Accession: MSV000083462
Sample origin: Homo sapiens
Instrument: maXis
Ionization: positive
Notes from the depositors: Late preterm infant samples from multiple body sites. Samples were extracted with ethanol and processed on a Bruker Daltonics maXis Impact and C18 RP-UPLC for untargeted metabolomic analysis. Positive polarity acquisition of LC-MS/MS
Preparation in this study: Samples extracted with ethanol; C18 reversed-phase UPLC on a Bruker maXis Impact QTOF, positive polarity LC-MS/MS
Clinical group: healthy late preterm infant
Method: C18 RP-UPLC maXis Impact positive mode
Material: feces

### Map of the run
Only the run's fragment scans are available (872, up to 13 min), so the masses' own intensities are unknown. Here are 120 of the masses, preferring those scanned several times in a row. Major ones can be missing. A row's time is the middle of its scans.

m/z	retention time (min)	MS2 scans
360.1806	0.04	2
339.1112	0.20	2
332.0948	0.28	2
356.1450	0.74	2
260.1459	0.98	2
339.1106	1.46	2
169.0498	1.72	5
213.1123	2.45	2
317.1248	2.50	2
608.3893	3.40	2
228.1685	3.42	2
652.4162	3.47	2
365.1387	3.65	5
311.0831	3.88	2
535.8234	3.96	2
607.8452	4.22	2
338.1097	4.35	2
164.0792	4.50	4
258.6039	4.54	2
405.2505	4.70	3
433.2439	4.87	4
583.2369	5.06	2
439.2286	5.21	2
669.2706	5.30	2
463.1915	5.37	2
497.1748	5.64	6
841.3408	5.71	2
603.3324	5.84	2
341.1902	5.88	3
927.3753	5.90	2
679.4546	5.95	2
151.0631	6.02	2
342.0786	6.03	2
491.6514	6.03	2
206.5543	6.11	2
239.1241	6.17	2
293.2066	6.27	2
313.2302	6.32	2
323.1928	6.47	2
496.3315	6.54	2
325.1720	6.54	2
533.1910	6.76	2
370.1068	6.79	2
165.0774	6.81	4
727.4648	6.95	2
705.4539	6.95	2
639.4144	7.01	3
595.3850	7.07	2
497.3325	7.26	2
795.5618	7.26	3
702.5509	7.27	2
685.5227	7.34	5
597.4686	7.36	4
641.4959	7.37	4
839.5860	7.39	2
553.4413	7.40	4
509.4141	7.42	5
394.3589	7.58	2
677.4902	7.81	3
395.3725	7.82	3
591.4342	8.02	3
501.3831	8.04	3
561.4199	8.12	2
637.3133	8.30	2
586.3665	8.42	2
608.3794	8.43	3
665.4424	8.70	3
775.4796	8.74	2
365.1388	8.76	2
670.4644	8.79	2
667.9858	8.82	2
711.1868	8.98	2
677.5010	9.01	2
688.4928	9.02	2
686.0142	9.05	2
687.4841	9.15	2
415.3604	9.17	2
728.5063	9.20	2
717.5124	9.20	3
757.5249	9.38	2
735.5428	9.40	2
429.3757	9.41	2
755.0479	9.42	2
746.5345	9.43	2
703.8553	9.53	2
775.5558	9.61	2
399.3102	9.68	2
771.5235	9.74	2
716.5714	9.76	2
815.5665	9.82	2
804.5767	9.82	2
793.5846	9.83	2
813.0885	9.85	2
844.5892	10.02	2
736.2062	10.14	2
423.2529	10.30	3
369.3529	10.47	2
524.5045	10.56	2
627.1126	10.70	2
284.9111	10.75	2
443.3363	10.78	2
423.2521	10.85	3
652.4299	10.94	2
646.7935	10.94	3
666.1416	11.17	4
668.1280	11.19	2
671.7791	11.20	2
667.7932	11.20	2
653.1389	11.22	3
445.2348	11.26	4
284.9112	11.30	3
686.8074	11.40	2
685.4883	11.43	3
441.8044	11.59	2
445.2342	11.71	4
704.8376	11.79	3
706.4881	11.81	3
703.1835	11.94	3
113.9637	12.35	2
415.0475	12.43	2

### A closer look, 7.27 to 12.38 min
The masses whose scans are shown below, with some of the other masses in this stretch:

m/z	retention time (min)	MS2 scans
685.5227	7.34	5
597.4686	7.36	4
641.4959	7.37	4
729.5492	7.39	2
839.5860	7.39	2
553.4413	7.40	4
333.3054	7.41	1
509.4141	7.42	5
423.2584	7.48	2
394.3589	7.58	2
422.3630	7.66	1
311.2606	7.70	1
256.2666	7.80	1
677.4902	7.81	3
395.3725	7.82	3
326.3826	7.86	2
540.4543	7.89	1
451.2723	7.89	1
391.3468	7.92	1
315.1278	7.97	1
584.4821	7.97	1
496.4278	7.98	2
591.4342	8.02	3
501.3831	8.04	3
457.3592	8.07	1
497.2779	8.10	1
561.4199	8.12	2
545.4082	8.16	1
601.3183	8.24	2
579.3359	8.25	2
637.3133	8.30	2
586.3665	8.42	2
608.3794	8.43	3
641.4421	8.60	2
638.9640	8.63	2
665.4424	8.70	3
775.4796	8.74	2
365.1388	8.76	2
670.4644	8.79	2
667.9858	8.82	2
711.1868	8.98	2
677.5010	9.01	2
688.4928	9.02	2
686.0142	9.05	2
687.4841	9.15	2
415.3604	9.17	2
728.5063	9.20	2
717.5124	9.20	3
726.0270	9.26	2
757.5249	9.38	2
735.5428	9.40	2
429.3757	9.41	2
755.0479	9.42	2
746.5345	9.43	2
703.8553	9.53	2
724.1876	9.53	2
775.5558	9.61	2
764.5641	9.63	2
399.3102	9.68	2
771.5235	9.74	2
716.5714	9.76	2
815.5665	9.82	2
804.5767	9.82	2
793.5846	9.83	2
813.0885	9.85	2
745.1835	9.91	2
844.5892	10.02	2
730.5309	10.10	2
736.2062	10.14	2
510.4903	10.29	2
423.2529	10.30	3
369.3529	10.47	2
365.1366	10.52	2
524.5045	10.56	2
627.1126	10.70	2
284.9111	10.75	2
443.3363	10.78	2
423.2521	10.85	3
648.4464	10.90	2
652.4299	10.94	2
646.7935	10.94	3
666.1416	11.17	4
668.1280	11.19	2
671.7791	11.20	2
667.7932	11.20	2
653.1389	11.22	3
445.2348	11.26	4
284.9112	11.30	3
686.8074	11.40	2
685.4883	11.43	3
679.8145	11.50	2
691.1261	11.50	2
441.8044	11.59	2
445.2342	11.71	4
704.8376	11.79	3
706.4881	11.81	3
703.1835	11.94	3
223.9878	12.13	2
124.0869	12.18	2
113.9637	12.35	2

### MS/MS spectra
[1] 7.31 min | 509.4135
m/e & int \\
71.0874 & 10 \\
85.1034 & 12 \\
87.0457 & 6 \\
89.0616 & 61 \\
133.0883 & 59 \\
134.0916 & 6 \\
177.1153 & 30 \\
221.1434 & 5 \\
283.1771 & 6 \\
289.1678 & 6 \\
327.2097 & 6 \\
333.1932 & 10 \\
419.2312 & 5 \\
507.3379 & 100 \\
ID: Low-mass fragments fit 89.0616 C4H9O2+, 87.0457 C4H7O2+, 71.0874 C5H11+. Formula: undetermined. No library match.

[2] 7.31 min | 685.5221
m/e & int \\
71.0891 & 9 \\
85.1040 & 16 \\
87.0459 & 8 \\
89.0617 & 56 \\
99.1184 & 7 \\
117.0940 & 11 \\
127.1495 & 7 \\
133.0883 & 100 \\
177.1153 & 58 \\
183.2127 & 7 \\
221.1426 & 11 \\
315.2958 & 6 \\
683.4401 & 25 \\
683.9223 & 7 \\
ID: Low-mass fragments fit 127.1495 C9H19+, 99.1184 C7H15+, 89.0617 C4H9O2+, 87.0459 C4H7O2+. Formula: undetermined. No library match.

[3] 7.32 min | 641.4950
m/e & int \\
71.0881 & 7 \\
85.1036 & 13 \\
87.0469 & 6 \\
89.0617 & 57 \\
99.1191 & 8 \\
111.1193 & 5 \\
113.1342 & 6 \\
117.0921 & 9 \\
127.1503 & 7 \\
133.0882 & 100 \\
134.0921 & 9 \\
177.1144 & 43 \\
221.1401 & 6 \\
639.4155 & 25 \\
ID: Low-mass fragments fit 113.1342 C8H17+, 89.0617 C4H9O2+. Formula: undetermined. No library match.

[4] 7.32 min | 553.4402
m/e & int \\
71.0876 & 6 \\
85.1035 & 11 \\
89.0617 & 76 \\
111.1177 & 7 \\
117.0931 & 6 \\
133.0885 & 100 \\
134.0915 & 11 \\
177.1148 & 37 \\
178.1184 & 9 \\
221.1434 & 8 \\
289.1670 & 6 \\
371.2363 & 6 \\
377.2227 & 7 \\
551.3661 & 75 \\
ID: The ion is C29H61O9+. A better scan would help confirm this. Some main peaks are unassigned, so the spectrum may be mixed.

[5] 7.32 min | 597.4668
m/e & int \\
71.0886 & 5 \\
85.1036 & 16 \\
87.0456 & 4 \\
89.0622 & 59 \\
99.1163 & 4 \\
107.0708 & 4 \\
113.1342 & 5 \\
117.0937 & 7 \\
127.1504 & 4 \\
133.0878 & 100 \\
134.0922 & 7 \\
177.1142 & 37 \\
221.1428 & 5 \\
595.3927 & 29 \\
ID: C31H65O10+; most likely C31H64O10 as [M+H]+. No structure assigned. A better scan would help confirm this.
Chance of each structure for C31H64O10 [M+H]+: 0.19 CCCCCCCCCCCCCOCCOCCOCCOCCOCCOCCOCCOCCOCCO; 0.03 CC(C)CCCCCCCCCCOCCOCCOCCOCCOCCOCCOCCOCCOCCO; 0.78 not listed
Fragment ions: m/z 87.0456 C4H7O2+; m/z 99.1163 C7H15+; m/z 107.0708 C4H11O3+; m/z 113.1342 C8H17+; m/z 133.0878 C6H13O3+; m/z 177.1142 C8H17O4+

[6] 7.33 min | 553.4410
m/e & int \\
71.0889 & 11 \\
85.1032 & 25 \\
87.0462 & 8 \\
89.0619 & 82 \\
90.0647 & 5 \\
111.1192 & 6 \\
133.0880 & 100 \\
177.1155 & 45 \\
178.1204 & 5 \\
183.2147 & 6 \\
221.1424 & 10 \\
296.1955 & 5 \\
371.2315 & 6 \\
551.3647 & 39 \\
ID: Tentative composition C28H61N2O8+. Another ion of the same compound would help confirm this.
Fragment ions: m/z 85.1032 C6H13+

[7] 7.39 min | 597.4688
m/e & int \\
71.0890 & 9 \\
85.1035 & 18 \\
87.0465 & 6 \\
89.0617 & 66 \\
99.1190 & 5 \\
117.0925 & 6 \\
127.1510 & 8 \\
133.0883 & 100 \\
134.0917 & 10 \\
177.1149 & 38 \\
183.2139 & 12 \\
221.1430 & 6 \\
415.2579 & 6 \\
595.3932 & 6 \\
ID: Low-mass fragments fit 89.0617 C4H9O2+. Formula: undetermined. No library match.

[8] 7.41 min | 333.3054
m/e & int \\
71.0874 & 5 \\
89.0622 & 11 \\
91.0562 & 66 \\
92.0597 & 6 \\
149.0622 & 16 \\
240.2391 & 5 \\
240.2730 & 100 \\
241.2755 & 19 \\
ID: Tentative composition C19H41O4+. A better scan would help confirm this.

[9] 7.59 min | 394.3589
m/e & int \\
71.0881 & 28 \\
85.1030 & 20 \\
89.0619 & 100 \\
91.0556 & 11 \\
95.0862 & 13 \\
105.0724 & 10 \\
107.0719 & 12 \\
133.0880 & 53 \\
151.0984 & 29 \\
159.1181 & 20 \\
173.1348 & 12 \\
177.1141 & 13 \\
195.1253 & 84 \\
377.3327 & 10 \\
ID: C21H48NO5+; most likely C21H44O5 as [M+NH4]+. No structure assigned.

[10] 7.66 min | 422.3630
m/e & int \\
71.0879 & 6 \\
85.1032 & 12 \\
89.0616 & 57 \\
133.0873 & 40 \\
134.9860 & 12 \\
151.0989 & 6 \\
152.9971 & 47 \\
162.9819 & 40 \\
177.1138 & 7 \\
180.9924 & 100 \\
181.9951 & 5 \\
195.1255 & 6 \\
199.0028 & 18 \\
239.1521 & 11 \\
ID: Low-mass fragments fit 89.0616 C4H9O2+, 85.1032 C6H13+. Formula: undetermined. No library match.

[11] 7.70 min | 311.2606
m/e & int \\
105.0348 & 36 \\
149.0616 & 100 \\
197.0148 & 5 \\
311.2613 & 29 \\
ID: Tentative composition C19H35O3+. Another ion of the same compound would help confirm this. Some main peaks are unassigned, so the spectrum may be mixed.

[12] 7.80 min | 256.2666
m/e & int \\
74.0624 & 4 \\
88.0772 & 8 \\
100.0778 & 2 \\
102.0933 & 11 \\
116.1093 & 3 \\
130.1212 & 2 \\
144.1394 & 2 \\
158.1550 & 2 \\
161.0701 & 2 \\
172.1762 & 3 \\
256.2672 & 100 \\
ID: The ion is C16H34NO+. A better scan would help confirm this.
Chance of each structure for C16H33NO [M+H]+: 0.09 N-(12-methyltridecyl)acetamide, CC(=O)NCCCCCCCCCCCC(C)C; 0.05 Palmitamide, CCCCCCCCCCCCCCCC(N)=O; 0.05 N-methylpentadecanamide, CCCCCCCCCCCCCCC(=O)NC; 0.81 not listed
Fragment ions: m/z 88.0772 C4H10NO+; m/z 102.0933 C5H12NO+; m/z 130.1212 C7H16NO+; m/z 144.1394 C8H18NO+; m/z 158.1550 C9H20NO+ (loss of C7H14)

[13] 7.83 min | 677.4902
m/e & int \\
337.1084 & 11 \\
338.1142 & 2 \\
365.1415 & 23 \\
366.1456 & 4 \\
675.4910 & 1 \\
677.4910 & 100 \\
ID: Tentative composition C34H70NaO11+. Another ion of the same compound would help confirm this.

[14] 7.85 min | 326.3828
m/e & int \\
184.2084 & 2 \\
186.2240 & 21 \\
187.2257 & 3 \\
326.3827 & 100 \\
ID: Tentatively Didecyl-dimethylammonium, CCCCCCCCCC[N+](C)(C)CCCCCCCCCC or a related isomer (C22H48N, [M]+). A better scan would help confirm this.
Fragment ions: m/z 184.2084 C12H26N+; m/z 186.2240 C12H28N+

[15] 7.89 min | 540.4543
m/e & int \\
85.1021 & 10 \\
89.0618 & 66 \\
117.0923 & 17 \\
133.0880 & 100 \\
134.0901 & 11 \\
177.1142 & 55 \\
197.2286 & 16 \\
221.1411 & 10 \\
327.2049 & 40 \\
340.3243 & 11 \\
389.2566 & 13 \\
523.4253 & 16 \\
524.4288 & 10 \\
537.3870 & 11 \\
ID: Tentative composition C28H62NO8+. A better scan would help confirm this.
Fragment ions: m/z 85.1021 C6H13+; m/z 117.0923 C6H13O2+; m/z 197.2286 C14H29+; m/z 327.2049 C14H31O8+; m/z 523.4253 C28H59O8+ (loss of NH3)

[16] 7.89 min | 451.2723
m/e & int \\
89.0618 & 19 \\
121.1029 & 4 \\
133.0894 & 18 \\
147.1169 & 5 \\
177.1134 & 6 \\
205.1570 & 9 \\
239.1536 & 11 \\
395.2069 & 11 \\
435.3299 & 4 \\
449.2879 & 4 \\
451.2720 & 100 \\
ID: Tentative composition C23H40NaO7+. Another ion of the same compound would help confirm this.
Fragment ions: m/z 89.0618 C4H9O2+; m/z 121.1029 C9H13+; m/z 147.1169 C11H15+; m/z 177.1134 C8H17O4+; m/z 395.2069 C19H32NaO7+ (loss of C4H8); m/z 451.2720 C23H40NaO7+ precursor

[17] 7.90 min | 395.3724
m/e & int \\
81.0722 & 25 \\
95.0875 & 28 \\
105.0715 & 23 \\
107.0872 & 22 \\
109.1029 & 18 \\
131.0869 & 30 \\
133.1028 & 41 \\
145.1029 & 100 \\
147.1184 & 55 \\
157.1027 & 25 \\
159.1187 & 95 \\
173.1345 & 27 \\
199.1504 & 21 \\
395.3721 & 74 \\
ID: Tentative composition C29H47+. A better scan would help confirm this.
Fragment ions: m/z 95.0875 C7H11+; m/z 105.0715 C8H9+; m/z 107.0872 C8H11+; m/z 109.1029 C8H13+; m/z 131.0869 C10H11+; m/z 133.1028 C10H13+; m/z 145.1029 C11H13+; m/z 147.1184 C11H15+; m/z 157.1027 C12H13+; m/z 159.1187 C12H15+; m/z 173.1345 C13H17+; m/z 199.1504 C15H19+; m/z 395.3721 C29H47+ precursor

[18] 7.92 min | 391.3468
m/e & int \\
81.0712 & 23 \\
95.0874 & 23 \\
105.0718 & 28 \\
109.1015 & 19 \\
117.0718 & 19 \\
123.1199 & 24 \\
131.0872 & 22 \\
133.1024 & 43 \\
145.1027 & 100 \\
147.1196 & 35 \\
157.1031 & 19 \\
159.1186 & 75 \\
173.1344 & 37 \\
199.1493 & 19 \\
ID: Low-mass fragments fit 95.0874 C7H11+, 81.0712 C6H9+. Formula: undetermined. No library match.

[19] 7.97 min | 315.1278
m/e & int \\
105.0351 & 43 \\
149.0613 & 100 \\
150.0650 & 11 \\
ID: Likely Diethylene glycol dibenzoate, O=C(OCCOCCOC(=O)c1ccccc1)c1ccccc1 or a close isomer (C18H18O5, [M+H]+).
Chance of each structure for C18H18O5 [M+H]+: 0.45 Diethylene glycol dibenzoate, O=C(OCCOCCOC(=O)c1ccccc1)c1ccccc1; 0.55 not listed
Fragment ions: m/z 105.0351 C7H5O+; m/z 149.0613 C9H9O2+

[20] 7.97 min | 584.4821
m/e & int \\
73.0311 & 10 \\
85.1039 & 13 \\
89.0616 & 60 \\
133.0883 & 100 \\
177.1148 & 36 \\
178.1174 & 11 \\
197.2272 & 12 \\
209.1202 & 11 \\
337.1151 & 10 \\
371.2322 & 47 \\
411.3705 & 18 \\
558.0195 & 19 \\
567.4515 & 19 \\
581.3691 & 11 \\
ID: Tentative composition C30H66NO9+. A better scan would help confirm this.
Fragment ions: m/z 89.0616 C4H9O2+; m/z 197.2272 C14H29+; m/z 371.2322 C16H35O9+; m/z 567.4515 C30H63O9+ (loss of NH3)

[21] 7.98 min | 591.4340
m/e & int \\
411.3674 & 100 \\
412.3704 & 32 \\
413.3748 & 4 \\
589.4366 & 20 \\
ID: Tentative composition C35H59O7+. A better scan would help confirm this.
Chance of each structure for C35H58O7 [M+H]+: 0.18 CCC(CCC(C)C1CCC2C3C(=O)C=C4CC(OC5OC(CO)C(O)C(O)C5O)CCC4(C)C3CCC12C)C(C)C; 0.82 not listed
Fragment ions: m/z 411.3674 C29H47O+

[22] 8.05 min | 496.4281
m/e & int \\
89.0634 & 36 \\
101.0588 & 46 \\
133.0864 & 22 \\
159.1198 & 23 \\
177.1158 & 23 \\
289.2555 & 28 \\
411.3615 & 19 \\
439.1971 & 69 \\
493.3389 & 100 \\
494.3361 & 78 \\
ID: Tentative composition C26H58NO7+. A better scan would help confirm this.

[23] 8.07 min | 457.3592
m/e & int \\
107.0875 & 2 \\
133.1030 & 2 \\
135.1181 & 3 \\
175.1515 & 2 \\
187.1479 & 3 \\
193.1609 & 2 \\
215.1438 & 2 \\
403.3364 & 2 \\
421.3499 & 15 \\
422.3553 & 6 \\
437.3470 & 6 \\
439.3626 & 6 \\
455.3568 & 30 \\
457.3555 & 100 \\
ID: Low-mass fragments fit 135.1181 C10H15+, 107.0875 C8H11+. Formula: undetermined. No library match.

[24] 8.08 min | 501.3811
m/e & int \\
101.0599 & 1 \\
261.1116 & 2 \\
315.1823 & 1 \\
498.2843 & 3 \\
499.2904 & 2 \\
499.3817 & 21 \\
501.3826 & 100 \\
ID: Tentative composition C26H54NaO7+. Another ion of the same compound would help confirm this.

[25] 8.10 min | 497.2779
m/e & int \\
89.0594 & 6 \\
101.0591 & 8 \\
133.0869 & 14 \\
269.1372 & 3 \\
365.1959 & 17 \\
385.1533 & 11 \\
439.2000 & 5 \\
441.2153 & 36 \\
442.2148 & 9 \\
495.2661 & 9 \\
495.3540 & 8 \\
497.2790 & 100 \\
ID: The ion is C28H43NaO4P+. Another ion of the same compound would help confirm this.

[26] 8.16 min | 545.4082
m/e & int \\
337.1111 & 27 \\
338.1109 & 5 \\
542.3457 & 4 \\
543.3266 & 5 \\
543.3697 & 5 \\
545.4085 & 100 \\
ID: Tentative composition C28H58NaO8+. Another ion of the same compound would help confirm this.

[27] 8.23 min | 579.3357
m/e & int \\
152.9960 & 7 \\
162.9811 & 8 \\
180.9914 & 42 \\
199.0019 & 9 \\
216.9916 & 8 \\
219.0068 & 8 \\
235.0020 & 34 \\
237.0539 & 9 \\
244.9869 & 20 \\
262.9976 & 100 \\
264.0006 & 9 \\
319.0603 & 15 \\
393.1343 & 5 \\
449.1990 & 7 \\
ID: Tentative composition C28H52O10P+. A better scan would help confirm this.

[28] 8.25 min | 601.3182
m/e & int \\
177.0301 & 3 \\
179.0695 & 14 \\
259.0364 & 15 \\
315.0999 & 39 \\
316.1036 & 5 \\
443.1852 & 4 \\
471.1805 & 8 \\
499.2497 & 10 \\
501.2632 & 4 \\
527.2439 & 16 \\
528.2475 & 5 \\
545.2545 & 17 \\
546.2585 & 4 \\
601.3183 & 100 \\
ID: C28H51NaO10P+; most likely C28H51O10P as [M+Na]+. No structure assigned. A better scan would help confirm this.
Fragment ions: m/z 471.1805 C20H33NaO9P+; m/z 527.2439 C24H41NaO9P+ (loss of C4H10O); m/z 545.2545 C24H43NaO10P+ (loss of C4H8); m/z 601.3183 C28H51NaO10P+ precursor

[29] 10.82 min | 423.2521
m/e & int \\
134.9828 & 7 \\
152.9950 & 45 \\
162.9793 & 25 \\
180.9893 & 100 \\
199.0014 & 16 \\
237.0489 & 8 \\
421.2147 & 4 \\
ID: [M+H]+ of C20H39O7P; best candidate, uncertain: dibutyl 2-dibutoxyphosphorylbutanedioate, CCCCOC(=O)CC(C(=O)OCCCC)P(=O)(OCCCC)OCCCC. A better scan would help confirm this.
Chance of each structure for C20H39O7P [M+H]+: 0.58 dibutyl 2-dibutoxyphosphorylbutanedioate, CCCCOC(=O)CC(C(=O)OCCCC)P(=O)(OCCCC)OCCCC; 0.42 not listed
Fragment ions: m/z 134.9828 C3H4O4P+; m/z 152.9950 C3H6O5P+; m/z 162.9793 C4H4O5P+; m/z 180.9893 C4H6O6P+

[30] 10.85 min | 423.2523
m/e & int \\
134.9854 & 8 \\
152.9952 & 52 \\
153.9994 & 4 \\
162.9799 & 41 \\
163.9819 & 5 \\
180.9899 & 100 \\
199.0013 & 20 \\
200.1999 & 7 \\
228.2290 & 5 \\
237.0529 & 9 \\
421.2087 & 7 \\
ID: [M+H]+ of C20H39O7P; best candidate, uncertain: dibutyl 2-dibutoxyphosphorylbutanedioate, CCCCOC(=O)CC(C(=O)OCCCC)P(=O)(OCCCC)OCCCC. A better scan would help confirm this.
Chance of each structure for C20H39O7P [M+H]+: 0.58 dibutyl 2-dibutoxyphosphorylbutanedioate, CCCCOC(=O)CC(C(=O)OCCCC)P(=O)(OCCCC)OCCCC; 0.42 not listed
Fragment ions: m/z 134.9854 C3H4O4P+; m/z 152.9952 C3H6O5P+; m/z 162.9799 C4H4O5P+; m/z 180.9899 C4H6O6P+; m/z 237.0529 C8H14O6P+

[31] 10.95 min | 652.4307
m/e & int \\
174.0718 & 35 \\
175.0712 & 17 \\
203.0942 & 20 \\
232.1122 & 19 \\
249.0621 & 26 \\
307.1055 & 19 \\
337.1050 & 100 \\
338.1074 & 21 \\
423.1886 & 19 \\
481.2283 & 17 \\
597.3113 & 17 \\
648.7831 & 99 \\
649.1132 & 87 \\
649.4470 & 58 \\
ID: Formula: undetermined. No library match.

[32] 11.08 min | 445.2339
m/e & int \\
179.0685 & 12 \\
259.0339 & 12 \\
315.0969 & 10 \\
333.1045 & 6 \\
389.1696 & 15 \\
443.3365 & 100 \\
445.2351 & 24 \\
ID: Tentative composition C20H39NaO7P+. Some main peaks are unassigned, so the spectrum may be mixed.

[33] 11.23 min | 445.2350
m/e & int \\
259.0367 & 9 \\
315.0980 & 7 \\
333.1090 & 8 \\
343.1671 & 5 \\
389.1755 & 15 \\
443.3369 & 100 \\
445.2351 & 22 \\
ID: Tentative composition C20H39NaO7P+. Some main peaks are unassigned, so the spectrum may be mixed.

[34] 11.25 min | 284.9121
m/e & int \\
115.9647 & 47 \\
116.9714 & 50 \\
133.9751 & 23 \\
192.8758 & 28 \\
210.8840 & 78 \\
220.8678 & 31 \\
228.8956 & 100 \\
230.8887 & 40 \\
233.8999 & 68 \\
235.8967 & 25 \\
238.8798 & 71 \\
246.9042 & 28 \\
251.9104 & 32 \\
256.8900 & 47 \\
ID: Reads as inorganic or metal-containing ion.

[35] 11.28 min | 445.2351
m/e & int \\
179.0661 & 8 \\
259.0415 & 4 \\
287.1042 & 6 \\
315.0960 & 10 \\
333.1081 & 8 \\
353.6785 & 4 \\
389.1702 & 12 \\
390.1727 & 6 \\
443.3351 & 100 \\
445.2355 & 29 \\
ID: Tentative composition C20H39NaO7P+. Some main peaks are unassigned, so the spectrum may be mixed.

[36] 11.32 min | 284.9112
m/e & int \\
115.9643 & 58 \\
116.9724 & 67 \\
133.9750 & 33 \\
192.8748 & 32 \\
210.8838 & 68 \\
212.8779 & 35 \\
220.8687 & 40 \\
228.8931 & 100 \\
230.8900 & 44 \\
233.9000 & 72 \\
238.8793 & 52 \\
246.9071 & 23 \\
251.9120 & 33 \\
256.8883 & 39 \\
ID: Reads as inorganic or metal-containing ion.

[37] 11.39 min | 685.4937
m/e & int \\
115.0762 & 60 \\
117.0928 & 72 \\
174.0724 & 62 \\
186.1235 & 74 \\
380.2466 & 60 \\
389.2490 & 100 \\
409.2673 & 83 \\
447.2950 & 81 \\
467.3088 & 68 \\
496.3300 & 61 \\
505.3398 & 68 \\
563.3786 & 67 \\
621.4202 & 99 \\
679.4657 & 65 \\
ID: Low-mass fragments fit 117.0928 C6H13O2+. Formula: undetermined. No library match.

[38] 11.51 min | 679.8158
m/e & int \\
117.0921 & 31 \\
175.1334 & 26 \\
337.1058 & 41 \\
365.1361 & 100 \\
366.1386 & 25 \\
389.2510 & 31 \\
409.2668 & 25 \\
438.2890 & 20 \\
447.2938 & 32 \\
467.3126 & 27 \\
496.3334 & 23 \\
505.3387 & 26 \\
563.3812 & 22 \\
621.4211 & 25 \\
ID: Formula: undetermined. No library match.

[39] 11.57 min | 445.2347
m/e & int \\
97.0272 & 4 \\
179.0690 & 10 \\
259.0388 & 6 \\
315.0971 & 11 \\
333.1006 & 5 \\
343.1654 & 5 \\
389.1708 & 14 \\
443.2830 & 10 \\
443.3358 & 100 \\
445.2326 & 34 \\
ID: Tentative composition C20H39NaO7P+. Some main peaks are unassigned, so the spectrum may be mixed.

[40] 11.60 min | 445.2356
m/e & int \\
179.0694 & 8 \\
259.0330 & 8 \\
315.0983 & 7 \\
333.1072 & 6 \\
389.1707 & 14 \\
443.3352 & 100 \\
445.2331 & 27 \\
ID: Tentative composition C20H39NaO7P+. Some main peaks are unassigned, so the spectrum may be mixed.

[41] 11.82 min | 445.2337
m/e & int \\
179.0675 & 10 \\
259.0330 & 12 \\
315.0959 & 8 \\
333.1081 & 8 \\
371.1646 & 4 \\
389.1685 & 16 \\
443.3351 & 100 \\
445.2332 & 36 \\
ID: Tentative composition C20H39NaO7P+. Some main peaks are unassigned, so the spectrum may be mixed.

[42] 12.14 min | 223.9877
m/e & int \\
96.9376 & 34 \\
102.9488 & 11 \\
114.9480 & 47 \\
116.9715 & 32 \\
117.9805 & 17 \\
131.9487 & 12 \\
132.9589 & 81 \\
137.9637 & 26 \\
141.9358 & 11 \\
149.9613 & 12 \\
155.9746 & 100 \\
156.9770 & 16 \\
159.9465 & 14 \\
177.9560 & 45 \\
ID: Reads as inorganic or metal-containing ion.

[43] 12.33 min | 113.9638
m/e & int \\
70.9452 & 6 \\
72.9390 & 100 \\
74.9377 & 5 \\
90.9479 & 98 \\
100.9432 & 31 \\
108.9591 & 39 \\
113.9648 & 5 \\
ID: Reads as inorganic or metal-containing ion.

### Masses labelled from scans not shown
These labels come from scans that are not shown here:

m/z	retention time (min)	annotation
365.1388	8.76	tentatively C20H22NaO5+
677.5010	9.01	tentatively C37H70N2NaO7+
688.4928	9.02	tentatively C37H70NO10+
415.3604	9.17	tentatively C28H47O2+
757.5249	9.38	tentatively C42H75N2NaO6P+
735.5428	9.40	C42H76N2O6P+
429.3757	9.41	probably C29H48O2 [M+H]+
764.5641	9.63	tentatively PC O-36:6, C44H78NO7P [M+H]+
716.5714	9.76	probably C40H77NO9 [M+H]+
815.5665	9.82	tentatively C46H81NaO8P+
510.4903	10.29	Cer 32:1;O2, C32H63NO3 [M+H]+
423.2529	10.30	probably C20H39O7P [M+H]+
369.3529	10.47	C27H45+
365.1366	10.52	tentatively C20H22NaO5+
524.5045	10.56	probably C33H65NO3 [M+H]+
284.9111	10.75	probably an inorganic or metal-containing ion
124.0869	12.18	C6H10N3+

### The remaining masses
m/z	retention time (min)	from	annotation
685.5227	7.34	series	probably an ethoxylated polymer, in a series with steps of C2H4O
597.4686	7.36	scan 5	probably C31H64O10 [M+H]+, in a PEG-type series, so probably a contaminant
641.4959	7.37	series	probably an ethoxylated polymer, in a series with steps of C2H4O
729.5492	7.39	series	probably an ethoxylated polymer, in a series with steps of C2H4O
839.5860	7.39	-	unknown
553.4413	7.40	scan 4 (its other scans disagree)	probably C29H61O9+ (the spectrum may be mixed), in a PEG-type series, so probably a contaminant
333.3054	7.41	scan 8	tentatively C19H41O4+
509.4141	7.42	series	probably an ethoxylated polymer, in a series with steps of C2H4O
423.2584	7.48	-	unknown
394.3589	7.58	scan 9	probably C21H44O5 [M+NH4]+
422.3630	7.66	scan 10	unknown
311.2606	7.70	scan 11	tentatively C19H35O3+ (the spectrum may be mixed)
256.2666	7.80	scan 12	probably C16H34NO+
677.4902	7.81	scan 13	tentatively C34H70NaO11+
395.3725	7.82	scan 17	tentatively C29H47+
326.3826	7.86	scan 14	tentatively Didecyl-dimethylammonium or an isomer, C22H48N [M]+, usually a lab contaminant
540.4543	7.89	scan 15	tentatively C28H62NO8+
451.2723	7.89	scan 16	tentatively C23H40NaO7+
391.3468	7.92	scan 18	unknown
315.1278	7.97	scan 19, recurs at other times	likely Diethylene glycol dibenzoate or an isomer, C18H18O5 [M+H]+, usually a lab contaminant (perhaps background, or a peak's tail)
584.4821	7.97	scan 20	tentatively C30H66NO9+
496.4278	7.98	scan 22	tentatively C26H58NO7+
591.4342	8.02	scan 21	tentatively C35H59O7+
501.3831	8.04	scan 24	tentatively C26H54NaO7+
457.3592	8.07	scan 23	unknown
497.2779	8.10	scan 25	probably C28H43NaO4P+
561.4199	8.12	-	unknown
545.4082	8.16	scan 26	tentatively C28H58NaO8+
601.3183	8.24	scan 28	probably C28H51O10P [M+Na]+
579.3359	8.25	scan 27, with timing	probably [M+H]+ of the molecule that gives 601.3183 (C28H51O10P)
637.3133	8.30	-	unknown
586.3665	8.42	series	probably an ethoxylated polymer, in a series with steps of C2H4O
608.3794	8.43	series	probably an ethoxylated polymer, in a series with steps of C2H4O
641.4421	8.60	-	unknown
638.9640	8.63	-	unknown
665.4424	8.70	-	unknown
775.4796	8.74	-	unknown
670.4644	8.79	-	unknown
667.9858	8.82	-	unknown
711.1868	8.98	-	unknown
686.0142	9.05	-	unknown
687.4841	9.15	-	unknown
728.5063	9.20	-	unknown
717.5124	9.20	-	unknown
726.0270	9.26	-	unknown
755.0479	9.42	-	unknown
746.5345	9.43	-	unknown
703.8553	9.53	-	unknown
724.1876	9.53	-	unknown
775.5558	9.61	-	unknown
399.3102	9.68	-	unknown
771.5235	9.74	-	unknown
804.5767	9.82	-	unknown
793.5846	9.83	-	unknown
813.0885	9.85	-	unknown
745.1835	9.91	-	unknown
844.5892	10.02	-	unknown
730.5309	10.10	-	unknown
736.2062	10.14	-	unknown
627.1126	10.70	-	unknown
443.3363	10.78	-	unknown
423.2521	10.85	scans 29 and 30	tentatively dibutyl 2-dibutoxyphosphorylbutanedioate, C20H39O7P [M+H]+, usually a lab contaminant
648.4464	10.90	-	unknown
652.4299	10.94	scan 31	unknown
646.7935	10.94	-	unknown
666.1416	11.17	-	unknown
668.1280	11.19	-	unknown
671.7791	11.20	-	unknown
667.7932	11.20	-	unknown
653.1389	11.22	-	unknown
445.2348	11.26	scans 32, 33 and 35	tentatively C20H39NaO7P+ (the spectrum may be mixed)
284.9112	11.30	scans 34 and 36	probably an inorganic or metal-containing ion
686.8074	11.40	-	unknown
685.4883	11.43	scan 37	unknown
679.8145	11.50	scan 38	unknown
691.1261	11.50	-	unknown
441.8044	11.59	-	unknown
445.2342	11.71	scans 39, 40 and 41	tentatively C20H39NaO7P+ (the spectrum may be mixed)
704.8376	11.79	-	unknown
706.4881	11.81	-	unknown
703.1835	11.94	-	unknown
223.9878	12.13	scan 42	probably an inorganic or metal-containing ion
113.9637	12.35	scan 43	probably an inorganic or metal-containing ion

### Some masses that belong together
- At 8.24 min, 2 masses probably come from one molecule, C28H51O10P: 601.3183 [M+Na]+ and 579.3359 [M+H]+.